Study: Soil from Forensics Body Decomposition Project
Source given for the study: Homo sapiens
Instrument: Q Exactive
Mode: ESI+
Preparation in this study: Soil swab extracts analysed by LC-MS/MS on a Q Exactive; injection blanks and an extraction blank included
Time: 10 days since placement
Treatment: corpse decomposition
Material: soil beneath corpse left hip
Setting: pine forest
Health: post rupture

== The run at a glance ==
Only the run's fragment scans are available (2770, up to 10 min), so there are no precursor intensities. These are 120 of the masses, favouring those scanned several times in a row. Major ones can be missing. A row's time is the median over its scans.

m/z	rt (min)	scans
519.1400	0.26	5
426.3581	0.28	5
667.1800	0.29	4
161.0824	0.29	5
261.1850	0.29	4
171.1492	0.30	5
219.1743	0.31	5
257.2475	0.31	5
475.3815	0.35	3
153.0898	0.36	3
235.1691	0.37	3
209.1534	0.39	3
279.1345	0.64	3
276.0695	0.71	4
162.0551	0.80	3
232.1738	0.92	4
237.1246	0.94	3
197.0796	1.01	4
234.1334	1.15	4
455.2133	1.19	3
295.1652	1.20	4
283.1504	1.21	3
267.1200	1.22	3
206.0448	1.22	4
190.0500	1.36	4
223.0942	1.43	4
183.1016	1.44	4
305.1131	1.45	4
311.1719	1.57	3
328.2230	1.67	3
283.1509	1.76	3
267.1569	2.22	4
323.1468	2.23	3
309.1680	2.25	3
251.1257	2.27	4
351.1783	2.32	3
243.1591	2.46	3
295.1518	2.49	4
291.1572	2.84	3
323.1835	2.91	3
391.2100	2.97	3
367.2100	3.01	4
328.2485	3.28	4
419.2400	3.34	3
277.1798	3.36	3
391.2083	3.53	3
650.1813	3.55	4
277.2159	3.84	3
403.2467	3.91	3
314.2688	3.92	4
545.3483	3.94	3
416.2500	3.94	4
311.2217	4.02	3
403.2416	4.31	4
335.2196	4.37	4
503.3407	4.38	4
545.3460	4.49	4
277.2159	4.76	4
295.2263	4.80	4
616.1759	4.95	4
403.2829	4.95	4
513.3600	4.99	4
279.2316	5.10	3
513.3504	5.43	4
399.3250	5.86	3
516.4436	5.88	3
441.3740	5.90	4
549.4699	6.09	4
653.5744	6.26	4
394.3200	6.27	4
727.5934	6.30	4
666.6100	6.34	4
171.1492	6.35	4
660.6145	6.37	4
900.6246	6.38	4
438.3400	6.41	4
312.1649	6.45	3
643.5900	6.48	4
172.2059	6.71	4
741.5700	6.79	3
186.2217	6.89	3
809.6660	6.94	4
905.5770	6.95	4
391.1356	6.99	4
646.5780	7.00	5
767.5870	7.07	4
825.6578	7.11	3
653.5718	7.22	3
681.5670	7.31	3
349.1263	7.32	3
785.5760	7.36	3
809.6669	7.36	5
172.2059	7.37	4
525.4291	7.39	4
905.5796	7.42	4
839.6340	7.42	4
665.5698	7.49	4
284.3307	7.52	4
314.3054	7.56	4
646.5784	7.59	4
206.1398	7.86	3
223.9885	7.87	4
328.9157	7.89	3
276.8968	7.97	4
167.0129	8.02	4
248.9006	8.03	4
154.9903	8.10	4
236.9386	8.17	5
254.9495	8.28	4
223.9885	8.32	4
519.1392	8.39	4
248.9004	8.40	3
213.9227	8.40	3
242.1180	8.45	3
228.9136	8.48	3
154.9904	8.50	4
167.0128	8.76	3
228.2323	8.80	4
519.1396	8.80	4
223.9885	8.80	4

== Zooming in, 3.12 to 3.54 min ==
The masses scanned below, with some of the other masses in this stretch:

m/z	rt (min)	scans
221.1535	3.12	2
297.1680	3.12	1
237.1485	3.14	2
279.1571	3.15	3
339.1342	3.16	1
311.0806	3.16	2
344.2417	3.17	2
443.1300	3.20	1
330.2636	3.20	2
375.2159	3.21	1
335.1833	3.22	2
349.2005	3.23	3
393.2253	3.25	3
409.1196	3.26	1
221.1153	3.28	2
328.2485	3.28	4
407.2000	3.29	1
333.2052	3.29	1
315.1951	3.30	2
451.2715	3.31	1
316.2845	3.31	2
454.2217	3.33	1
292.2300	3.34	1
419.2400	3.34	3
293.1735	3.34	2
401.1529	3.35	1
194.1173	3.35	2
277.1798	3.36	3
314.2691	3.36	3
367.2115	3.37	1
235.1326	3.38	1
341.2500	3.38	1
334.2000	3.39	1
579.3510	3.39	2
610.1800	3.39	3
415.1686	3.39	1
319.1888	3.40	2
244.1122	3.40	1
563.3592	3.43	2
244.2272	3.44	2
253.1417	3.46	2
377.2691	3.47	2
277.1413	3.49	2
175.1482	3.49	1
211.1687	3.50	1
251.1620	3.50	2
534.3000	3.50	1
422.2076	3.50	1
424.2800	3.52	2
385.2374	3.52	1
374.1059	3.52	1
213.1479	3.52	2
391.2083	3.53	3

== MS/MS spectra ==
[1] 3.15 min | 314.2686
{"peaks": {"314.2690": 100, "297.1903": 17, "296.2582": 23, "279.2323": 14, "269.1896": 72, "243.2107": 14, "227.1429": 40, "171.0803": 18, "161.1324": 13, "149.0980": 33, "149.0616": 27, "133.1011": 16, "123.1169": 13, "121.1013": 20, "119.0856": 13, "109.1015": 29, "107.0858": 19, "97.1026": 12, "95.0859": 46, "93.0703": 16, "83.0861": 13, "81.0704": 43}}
Tentative composition C18H36NO3+. Confidence 0.84.
Fragment ions: m/z 314.2690 C18H36NO3+ precursor; m/z 296.2582 C18H34NO2+ (loss of H2O); m/z 279.2323 C18H31O2+ (loss of H2O + NH3); m/z 243.2107 C18H27+; m/z 161.1324 C12H17+; m/z 123.1169 C9H15+ (loss of C9H21NO3); m/z 119.0856 C9H11+; m/z 109.1015 C8H13+; m/z 107.0858 C8H11+; m/z 95.0859 C7H11+; m/z 93.0703 C7H9+; m/z 83.0861 C6H11+; m/z 81.0704 C6H9+

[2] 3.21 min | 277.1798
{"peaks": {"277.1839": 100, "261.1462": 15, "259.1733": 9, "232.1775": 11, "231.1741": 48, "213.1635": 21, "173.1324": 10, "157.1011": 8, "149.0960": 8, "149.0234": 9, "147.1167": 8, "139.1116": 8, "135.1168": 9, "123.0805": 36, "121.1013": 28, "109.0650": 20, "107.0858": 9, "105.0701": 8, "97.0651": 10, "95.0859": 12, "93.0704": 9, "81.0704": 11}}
Level 3: related to the [M+H]+ ion of pinusolidic acid, C=C1CCC2C(C)(C(=O)O)CCCC2(C)C1CCC1=CCOC1=O, with -C3H4O (-56.0262 Da). Ion C17H25O3+, neutral C17H24O3. Treat the relationship as a lead only.
Fragment ions: m/z 231.1741 C16H23O+ (loss of CH2O2); m/z 213.1635 C16H21+ (loss of CH2O2 + H2O); m/z 157.1011 C12H13+ (loss of C5H12O3); m/z 149.0960 C10H13O+ (loss of C7H12O2); m/z 123.0805 C8H11O+ (loss of C9H14O2); m/z 109.0650 C7H9O+ (loss of C10H16O2); m/z 107.0858 C8H11+ (loss of C9H14O3); m/z 105.0701 C8H9+ (loss of C9H16O3); m/z 97.0651 C6H9O+ (loss of C11H16O2); m/z 95.0859 C7H11+ (loss of C10H14O3); m/z 93.0704 C7H9+ (loss of C10H16O3); m/z 81.0704 C6H9+ (loss of C11H16O3)

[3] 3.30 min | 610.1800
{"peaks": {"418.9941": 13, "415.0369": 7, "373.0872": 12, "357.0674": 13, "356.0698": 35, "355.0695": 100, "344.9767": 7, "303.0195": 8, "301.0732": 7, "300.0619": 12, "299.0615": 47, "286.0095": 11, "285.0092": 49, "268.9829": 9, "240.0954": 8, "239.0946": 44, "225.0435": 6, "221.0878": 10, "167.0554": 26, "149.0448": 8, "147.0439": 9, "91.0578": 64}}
Likely siloxane background ion. Confidence 0.95.

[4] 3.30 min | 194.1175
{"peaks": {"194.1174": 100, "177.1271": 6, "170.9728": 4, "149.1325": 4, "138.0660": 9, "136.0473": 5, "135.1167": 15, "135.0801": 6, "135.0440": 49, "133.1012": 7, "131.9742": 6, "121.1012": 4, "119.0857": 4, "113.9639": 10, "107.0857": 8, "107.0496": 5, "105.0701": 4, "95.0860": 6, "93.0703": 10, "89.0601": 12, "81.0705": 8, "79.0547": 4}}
Ion formula C11H16NO2+; adduct and structure open. Confidence 0.99.
Fragment ions: m/z 194.1174 C11H16NO2+ precursor; m/z 135.0801 C9H11O+ (loss of C2H5NO); m/z 135.0440 C8H7O2+ (loss of C3H9N); m/z 119.0857 C9H11+ (loss of C2H5NO2); m/z 107.0857 C8H11+ (loss of C3H5NO2); m/z 107.0496 C7H7O+ (loss of C4H9NO); m/z 105.0701 C8H9+ (loss of C3H7NO2); m/z 95.0860 C7H11+ (loss of C4H5NO2); m/z 93.0703 C7H9+ (loss of C4H7NO2); m/z 81.0705 C6H9+ (loss of C5H7NO2); m/z 79.0547 C6H7+ (loss of C5H9NO2)

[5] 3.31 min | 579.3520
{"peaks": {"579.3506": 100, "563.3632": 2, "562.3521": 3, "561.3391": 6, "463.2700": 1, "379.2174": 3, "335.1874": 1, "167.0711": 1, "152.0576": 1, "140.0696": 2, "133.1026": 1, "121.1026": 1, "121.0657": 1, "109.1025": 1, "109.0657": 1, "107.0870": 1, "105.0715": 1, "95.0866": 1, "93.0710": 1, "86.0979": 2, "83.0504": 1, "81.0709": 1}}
Low-mass fragments fit 121.0657 C8H9O+, 109.0657 C7H9O+, 95.0866 C7H11+, 93.0710 C7H9+, 83.0504 C5H7O+, 81.0709 C6H9+.

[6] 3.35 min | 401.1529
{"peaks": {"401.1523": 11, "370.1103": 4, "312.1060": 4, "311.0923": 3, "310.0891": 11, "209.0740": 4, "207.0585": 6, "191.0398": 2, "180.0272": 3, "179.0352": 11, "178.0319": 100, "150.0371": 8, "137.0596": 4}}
[M+H]+ of C21H24N2O4S, probably N-Desmethyl Diltiazem, CNCCN1C(=O)C(OC(C)=O)C(c2ccc(OC)cc2)Sc2ccccc21. Confidence 0.75. Likely class: Benzothiazepines.
Candidates for C21H24N2O4S [M+H]+, with the chance of each: N-Desmethyl Diltiazem, CNCCN1C(=O)C(OC(C)=O)C(c2ccc(OC)cc2)Sc2ccccc21 (75%); not listed (25%)
Fragment ions: m/z 401.1523 C21H25N2O4S+ precursor; m/z 310.0891 C18H16NO2S+ (loss of C3H9NO2); m/z 209.0740 C10H13N2OS+ (loss of C11H12O3); m/z 207.0585 C10H11N2OS+ (loss of C11H14O3); m/z 178.0319 C9H8NOS+; m/z 150.0371 C8H8NS+

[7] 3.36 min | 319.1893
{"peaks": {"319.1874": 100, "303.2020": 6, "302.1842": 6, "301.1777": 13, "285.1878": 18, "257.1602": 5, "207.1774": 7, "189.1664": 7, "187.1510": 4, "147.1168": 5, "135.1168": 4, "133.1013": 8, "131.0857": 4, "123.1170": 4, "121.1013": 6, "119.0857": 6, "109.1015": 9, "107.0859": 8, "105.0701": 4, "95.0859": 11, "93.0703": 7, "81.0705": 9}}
Tentative composition C17H28NaO4+. Confidence 0.53.
Fragment ions: m/z 319.1874 C17H28NaO4+ precursor; m/z 302.1842 C17H27NaO3+•; m/z 301.1777 C17H26NaO3+ (loss of H2O); m/z 131.0857 C10H11+; m/z 123.1170 C9H15+ (loss of C8H13NaO4); m/z 119.0857 C9H11+; m/z 109.1015 C8H13+; m/z 107.0859 C8H11+; m/z 105.0701 C8H9+; m/z 95.0859 C7H11+; m/z 93.0703 C7H9+; m/z 81.0705 C6H9+

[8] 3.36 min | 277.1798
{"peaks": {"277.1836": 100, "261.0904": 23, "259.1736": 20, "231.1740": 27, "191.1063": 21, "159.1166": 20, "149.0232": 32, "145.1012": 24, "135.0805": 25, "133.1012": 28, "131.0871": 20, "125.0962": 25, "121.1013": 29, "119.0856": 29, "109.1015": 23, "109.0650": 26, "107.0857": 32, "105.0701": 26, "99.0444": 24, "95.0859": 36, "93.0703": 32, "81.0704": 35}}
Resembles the [M+H-H2O]+ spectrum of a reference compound (C=C1CCC2C(C)(C(=O)O)CCCC2(C)C1CCC(=CCO)CO, m/z 319.2268); the precursor differs by -C3H6. Ion formula C17H25O3+. The link is tentative.
Fragment ions: m/z 277.1836 C17H25O3+ precursor; m/z 231.1740 C16H23O+ (loss of CH2O2); m/z 135.0805 C9H11O+ (loss of C8H14O2); m/z 119.0856 C9H11+ (loss of C8H14O3); m/z 109.1015 C8H13+ (loss of C9H12O3); m/z 109.0650 C7H9O+ (loss of C10H16O2); m/z 107.0857 C8H11+ (loss of C9H14O3); m/z 105.0701 C8H9+ (loss of C9H16O3); m/z 95.0859 C7H11+ (loss of C10H14O3); m/z 93.0703 C7H9+ (loss of C10H16O3); m/z 81.0704 C6H9+ (loss of C11H16O3)

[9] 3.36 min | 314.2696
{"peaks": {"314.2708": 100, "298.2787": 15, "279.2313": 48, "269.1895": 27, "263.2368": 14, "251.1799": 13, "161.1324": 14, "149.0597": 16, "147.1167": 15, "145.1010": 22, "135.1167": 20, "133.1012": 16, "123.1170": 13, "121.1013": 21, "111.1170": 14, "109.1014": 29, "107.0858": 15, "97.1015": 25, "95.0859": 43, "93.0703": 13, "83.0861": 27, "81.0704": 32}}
C18H36NO3+; most likely C18H32O3 as [M+NH4]+. No structure assigned. Confidence 0.93.
Fragment ions: m/z 314.2708 C18H36NO3+ precursor; m/z 279.2313 C18H31O2+ (loss of H2O + NH3); m/z 161.1324 C12H17+; m/z 123.1170 C9H15+ (loss of C9H21NO3); m/z 111.1170 C8H15+; m/z 109.1014 C8H13+; m/z 107.0858 C8H11+; m/z 97.1015 C7H13+; m/z 95.0859 C7H11+; m/z 93.0703 C7H9+; m/z 83.0861 C6H11+; m/z 81.0704 C6H9+

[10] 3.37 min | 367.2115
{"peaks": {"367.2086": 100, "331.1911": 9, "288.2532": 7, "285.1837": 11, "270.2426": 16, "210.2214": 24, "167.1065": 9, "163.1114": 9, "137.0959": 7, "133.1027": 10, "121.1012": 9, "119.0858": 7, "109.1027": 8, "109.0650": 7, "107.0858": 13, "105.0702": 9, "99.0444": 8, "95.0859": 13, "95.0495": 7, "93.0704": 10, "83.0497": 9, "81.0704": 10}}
Mass differences fit 2 H2O to 331.1911. Low-mass fragments fit 119.0858 C9H11+, 107.0858 C8H11+, 105.0702 C8H9+, 95.0859 C7H11+, 93.0704 C7H9+, 83.0497 C5H7O+, 81.0704 C6H9+.

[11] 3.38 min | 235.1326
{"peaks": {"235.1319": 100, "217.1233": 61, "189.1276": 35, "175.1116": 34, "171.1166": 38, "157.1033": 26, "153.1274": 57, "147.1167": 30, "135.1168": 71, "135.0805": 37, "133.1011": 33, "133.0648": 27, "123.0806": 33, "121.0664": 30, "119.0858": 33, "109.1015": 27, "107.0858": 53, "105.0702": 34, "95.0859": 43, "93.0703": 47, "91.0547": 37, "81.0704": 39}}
Ion formula C14H19O3+; adduct and structure open. Confidence 0.99.
Fragment ions: m/z 235.1319 C14H19O3+ precursor; m/z 217.1233 C14H17O2+ (loss of H2O); m/z 189.1276 C13H17O+ (loss of CH2O2); m/z 175.1116 C12H15O+ (loss of C2H4O2); m/z 171.1166 C13H15+ (loss of CH2O2 + H2O); m/z 153.1274 C10H17O+ (loss of C4H2O2); m/z 135.0805 C9H11O+ (loss of C5H8O2); m/z 133.0648 C9H9O+ (loss of C5H10O2); m/z 123.0806 C8H11O+ (loss of C6H8O2); m/z 119.0858 C9H11+ (loss of C5H8O3); m/z 109.1015 C8H13+ (loss of C6H6O3); m/z 107.0858 C8H11+ (loss of C6H8O3); m/z 105.0702 C8H9+ (loss of C6H10O3); m/z 95.0859 C7H11+ (loss of C7H8O3); m/z 93.0703 C7H9+ (loss of C7H10O3); m/z 91.0547 C7H7+ (loss of C7H12O3); m/z 81.0704 C6H9+ (loss of C8H10O3)

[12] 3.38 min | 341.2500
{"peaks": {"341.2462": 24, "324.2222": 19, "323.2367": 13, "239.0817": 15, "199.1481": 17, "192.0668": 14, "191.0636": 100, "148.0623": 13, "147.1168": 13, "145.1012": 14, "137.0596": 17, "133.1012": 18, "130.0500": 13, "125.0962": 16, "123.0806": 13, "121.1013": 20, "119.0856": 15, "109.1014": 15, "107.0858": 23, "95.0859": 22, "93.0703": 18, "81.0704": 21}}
Low-mass fragments fit 130.0500 C5H8NO3+, 119.0856 C9H11+, 109.1014 C8H13+, 107.0858 C8H11+, 95.0859 C7H11+, 93.0703 C7H9+, 81.0704 C6H9+.

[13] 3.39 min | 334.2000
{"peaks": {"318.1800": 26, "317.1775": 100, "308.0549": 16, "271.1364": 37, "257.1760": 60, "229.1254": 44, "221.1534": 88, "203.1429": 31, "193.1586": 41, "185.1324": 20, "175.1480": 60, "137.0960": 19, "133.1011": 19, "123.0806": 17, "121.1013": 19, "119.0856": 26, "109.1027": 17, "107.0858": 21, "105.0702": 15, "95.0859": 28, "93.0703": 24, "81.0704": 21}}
Tentative composition C19H28NO4+. Another ion of the same compound would help confirm this. Confidence 0.87.
Fragment ions: m/z 317.1775 C19H25O4+ (loss of NH3); m/z 257.1760 C14H25O4+ (loss of C5H3N); m/z 221.1534 C14H21O2+ (loss of C5H7NO2); m/z 203.1429 C14H19O+ (loss of C5H9NO3); m/z 193.1586 C13H21O+ (loss of C6H7NO3); m/z 185.1324 C14H17+ (loss of C5H11NO4); m/z 175.1480 C13H19+ (loss of C6H9NO4); m/z 137.0960 C9H13O+ (loss of C10H15NO3); m/z 123.0806 C8H11O+; m/z 119.0856 C9H11+; m/z 107.0858 C8H11+; m/z 105.0702 C8H9+; m/z 95.0859 C7H11+; m/z 93.0703 C7H9+; m/z 81.0704 C6H9+

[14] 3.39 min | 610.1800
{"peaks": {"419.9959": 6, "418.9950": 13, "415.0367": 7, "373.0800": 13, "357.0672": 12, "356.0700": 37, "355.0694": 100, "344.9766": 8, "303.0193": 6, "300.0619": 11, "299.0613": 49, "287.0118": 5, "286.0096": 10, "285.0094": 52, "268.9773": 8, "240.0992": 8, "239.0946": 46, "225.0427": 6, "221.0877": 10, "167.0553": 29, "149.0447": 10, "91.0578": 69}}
Likely siloxane background ion. Confidence 0.95.

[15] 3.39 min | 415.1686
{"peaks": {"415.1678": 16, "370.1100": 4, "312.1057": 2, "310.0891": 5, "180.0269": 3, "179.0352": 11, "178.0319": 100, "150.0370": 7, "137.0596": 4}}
Putatively Diltiazem (C22H26N2O4S, [M+H]+): c1(OC)ccc(C2Sc3ccccc3N(CCN(C)C)C(=O)C2OC(C)=O)cc1. (Organoheterocyclic compounds > Benzothiazepines).
Fragment ions: m/z 415.1678 C22H27N2O4S+ precursor; m/z 370.1100 C20H20NO4S+ (loss of C2H7N); m/z 312.1057 C18H18NO2S+ (loss of C4H9NO2); m/z 310.0891 C18H16NO2S+ (loss of C4H11NO2); m/z 178.0319 C9H8NOS+; m/z 150.0370 C8H8NS+; m/z 137.0596 C8H9O2+

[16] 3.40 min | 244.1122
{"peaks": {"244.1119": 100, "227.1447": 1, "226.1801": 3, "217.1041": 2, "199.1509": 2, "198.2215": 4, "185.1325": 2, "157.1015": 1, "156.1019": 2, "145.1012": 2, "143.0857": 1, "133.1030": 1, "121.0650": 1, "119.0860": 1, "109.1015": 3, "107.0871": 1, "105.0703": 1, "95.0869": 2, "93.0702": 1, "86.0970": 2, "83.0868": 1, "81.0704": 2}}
Low-mass fragments fit 119.0860 C9H11+, 109.1015 C8H13+, 105.0703 C8H9+, 93.0702 C7H9+, 86.0970 C5H12N+, 83.0868 C6H11+, 81.0704 C6H9+.

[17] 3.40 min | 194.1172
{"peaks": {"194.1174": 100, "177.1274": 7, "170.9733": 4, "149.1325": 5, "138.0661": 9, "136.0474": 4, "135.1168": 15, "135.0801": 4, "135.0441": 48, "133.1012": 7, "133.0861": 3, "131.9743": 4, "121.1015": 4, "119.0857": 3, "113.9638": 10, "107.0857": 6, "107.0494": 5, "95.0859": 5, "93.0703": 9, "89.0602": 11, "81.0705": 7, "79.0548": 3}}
Ion formula C11H16NO2+; adduct and structure open. Confidence 0.99.
Fragment ions: m/z 194.1174 C11H16NO2+ precursor; m/z 135.0801 C9H11O+ (loss of C2H5NO); m/z 135.0441 C8H7O2+ (loss of C3H9N); m/z 119.0857 C9H11+ (loss of C2H5NO2); m/z 107.0857 C8H11+ (loss of C3H5NO2); m/z 107.0494 C7H7O+ (loss of C4H9NO); m/z 95.0859 C7H11+ (loss of C4H5NO2); m/z 93.0703 C7H9+ (loss of C4H7NO2); m/z 81.0705 C6H9+ (loss of C5H7NO2); m/z 79.0548 C6H7+ (loss of C5H9NO2)

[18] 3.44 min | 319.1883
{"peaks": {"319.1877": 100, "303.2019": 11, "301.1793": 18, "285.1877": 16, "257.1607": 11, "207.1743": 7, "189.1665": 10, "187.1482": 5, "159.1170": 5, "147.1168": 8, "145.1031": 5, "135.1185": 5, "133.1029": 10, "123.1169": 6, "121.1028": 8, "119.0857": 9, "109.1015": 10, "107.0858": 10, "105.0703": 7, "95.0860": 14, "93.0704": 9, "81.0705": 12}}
Tentative composition C17H28NaO4+. Confidence 0.53.
Fragment ions: m/z 319.1877 C17H28NaO4+ precursor; m/z 301.1793 C17H26NaO3+ (loss of H2O); m/z 207.1743 C14H23O+ (loss of C3H5NaO3); m/z 187.1482 C14H19+; m/z 123.1169 C9H15+ (loss of C8H13NaO4); m/z 119.0857 C9H11+; m/z 109.1015 C8H13+; m/z 107.0858 C8H11+; m/z 105.0703 C8H9+; m/z 95.0860 C7H11+; m/z 93.0704 C7H9+; m/z 81.0705 C6H9+

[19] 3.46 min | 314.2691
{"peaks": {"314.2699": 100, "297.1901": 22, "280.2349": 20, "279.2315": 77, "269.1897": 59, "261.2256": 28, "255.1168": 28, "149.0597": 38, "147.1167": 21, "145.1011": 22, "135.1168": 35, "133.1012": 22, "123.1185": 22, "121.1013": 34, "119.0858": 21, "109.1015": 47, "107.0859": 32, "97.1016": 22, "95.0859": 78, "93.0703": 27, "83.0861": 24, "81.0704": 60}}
C18H36NO3+; most likely C18H32O3 as [M+NH4]+. No structure assigned. Confidence 0.93.
Fragment ions: m/z 314.2699 C18H36NO3+ precursor; m/z 279.2315 C18H31O2+ (loss of H2O + NH3); m/z 119.0858 C9H11+; m/z 109.1015 C8H13+; m/z 107.0859 C8H11+; m/z 97.1016 C7H13+; m/z 95.0859 C7H11+; m/z 93.0703 C7H9+; m/z 83.0861 C6H11+; m/z 81.0704 C6H9+

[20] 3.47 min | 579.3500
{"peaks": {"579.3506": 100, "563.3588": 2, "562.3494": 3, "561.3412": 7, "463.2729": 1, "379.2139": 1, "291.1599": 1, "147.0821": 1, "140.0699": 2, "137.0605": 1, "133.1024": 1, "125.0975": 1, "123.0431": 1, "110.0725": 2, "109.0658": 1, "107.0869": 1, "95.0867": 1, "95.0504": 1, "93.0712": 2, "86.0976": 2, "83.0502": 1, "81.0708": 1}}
Mass differences fit H2O to 561.3412. Low-mass fragments fit 125.0975 C8H13O+, 109.0658 C7H9O+, 95.0867 C7H11+, 95.0504 C6H7O+, 93.0712 C7H9+, 86.0976 C5H12N+, 83.0502 C5H7O+, 81.0708 C6H9+.

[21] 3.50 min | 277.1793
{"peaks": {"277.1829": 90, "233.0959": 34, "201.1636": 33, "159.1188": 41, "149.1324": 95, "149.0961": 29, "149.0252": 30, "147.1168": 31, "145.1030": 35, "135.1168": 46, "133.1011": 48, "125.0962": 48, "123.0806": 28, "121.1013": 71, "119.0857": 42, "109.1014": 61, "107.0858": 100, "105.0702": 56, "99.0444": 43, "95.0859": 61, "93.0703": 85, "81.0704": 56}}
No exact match. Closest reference: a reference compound, C=C1CCC2C(C)(C(=O)O)CCCC2(C)C1CCC(=CCO)CO ([M+H-H2O]+ 319.2268), shifted by -42.0470 (-C3H6). Ion formula C17H25O3+. The link is tentative.
Fragment ions: m/z 277.1829 C17H25O3+ precursor; m/z 149.1324 C11H17+ (loss of C6H8O3); m/z 149.0961 C10H13O+ (loss of C7H12O2); m/z 123.0806 C8H11O+ (loss of C9H14O2); m/z 119.0857 C9H11+ (loss of C8H14O3); m/z 109.1014 C8H13+ (loss of C9H12O3); m/z 107.0858 C8H11+ (loss of C9H14O3); m/z 105.0702 C8H9+ (loss of C9H16O3); m/z 95.0859 C7H11+ (loss of C10H14O3); m/z 93.0703 C7H9+ (loss of C10H16O3); m/z 81.0704 C6H9+ (loss of C11H16O3)

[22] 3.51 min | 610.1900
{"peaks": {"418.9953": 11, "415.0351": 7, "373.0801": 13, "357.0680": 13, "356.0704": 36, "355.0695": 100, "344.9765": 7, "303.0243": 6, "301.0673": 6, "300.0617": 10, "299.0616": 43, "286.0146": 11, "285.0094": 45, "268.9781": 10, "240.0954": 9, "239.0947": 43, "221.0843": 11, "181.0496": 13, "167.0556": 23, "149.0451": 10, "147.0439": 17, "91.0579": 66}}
Likely siloxane background ion. Confidence 0.95.

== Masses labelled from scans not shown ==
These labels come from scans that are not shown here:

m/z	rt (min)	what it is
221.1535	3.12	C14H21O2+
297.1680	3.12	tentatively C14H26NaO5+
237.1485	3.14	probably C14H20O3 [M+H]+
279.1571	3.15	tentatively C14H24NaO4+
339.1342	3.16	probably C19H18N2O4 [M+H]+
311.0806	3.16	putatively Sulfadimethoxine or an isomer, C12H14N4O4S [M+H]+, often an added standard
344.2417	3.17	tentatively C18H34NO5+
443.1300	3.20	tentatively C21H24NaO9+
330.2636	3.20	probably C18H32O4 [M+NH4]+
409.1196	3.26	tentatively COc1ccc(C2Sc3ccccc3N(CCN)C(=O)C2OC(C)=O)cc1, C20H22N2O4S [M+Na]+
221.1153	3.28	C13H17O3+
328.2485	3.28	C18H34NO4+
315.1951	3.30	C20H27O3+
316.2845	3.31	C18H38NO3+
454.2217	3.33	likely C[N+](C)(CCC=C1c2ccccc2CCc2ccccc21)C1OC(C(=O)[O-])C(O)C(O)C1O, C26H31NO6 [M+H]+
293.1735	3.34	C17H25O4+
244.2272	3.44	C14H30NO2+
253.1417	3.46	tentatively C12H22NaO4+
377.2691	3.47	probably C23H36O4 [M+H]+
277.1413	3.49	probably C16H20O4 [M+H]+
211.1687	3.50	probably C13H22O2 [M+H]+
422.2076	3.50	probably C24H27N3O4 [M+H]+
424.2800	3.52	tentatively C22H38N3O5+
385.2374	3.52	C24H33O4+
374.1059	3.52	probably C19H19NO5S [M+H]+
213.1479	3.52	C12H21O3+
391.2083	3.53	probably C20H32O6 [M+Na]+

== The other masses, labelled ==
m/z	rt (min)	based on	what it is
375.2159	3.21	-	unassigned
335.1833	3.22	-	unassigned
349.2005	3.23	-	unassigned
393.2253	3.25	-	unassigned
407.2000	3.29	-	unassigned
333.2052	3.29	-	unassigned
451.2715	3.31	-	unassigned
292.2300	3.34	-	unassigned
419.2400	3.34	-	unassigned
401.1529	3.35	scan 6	likely N-Desmethyl Diltiazem, C21H24N2O4S [M+H]+
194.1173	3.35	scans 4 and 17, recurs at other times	C11H16NO2+ (perhaps background, or a peak's tail)
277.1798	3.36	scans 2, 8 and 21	probably C17H24O3 [M+H]+
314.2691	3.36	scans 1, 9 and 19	probably C18H32O3 [M+NH4]+
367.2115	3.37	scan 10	unassigned
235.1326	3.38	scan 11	C14H19O3+
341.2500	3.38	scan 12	unassigned
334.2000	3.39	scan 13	tentatively C19H28NO4+
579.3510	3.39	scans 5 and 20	unassigned
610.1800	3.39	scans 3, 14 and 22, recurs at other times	probably a siloxane background ion (perhaps background, or a peak's tail)
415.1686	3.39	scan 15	putatively Diltiazem, C22H26N2O4S [M+H]+
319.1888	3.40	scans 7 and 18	tentatively C17H28NaO4+
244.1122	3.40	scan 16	unassigned
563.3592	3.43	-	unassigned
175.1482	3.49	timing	probably [M+H-2H2O]+ of the molecule that gives 211.1687 (C13H22O2)
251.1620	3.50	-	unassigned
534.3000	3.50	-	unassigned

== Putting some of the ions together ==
- At 3.50 min, 2 masses probably come from one molecule, C13H22O2: 211.1687 [M+H]+ and 175.1482 [M+H-2H2O]+.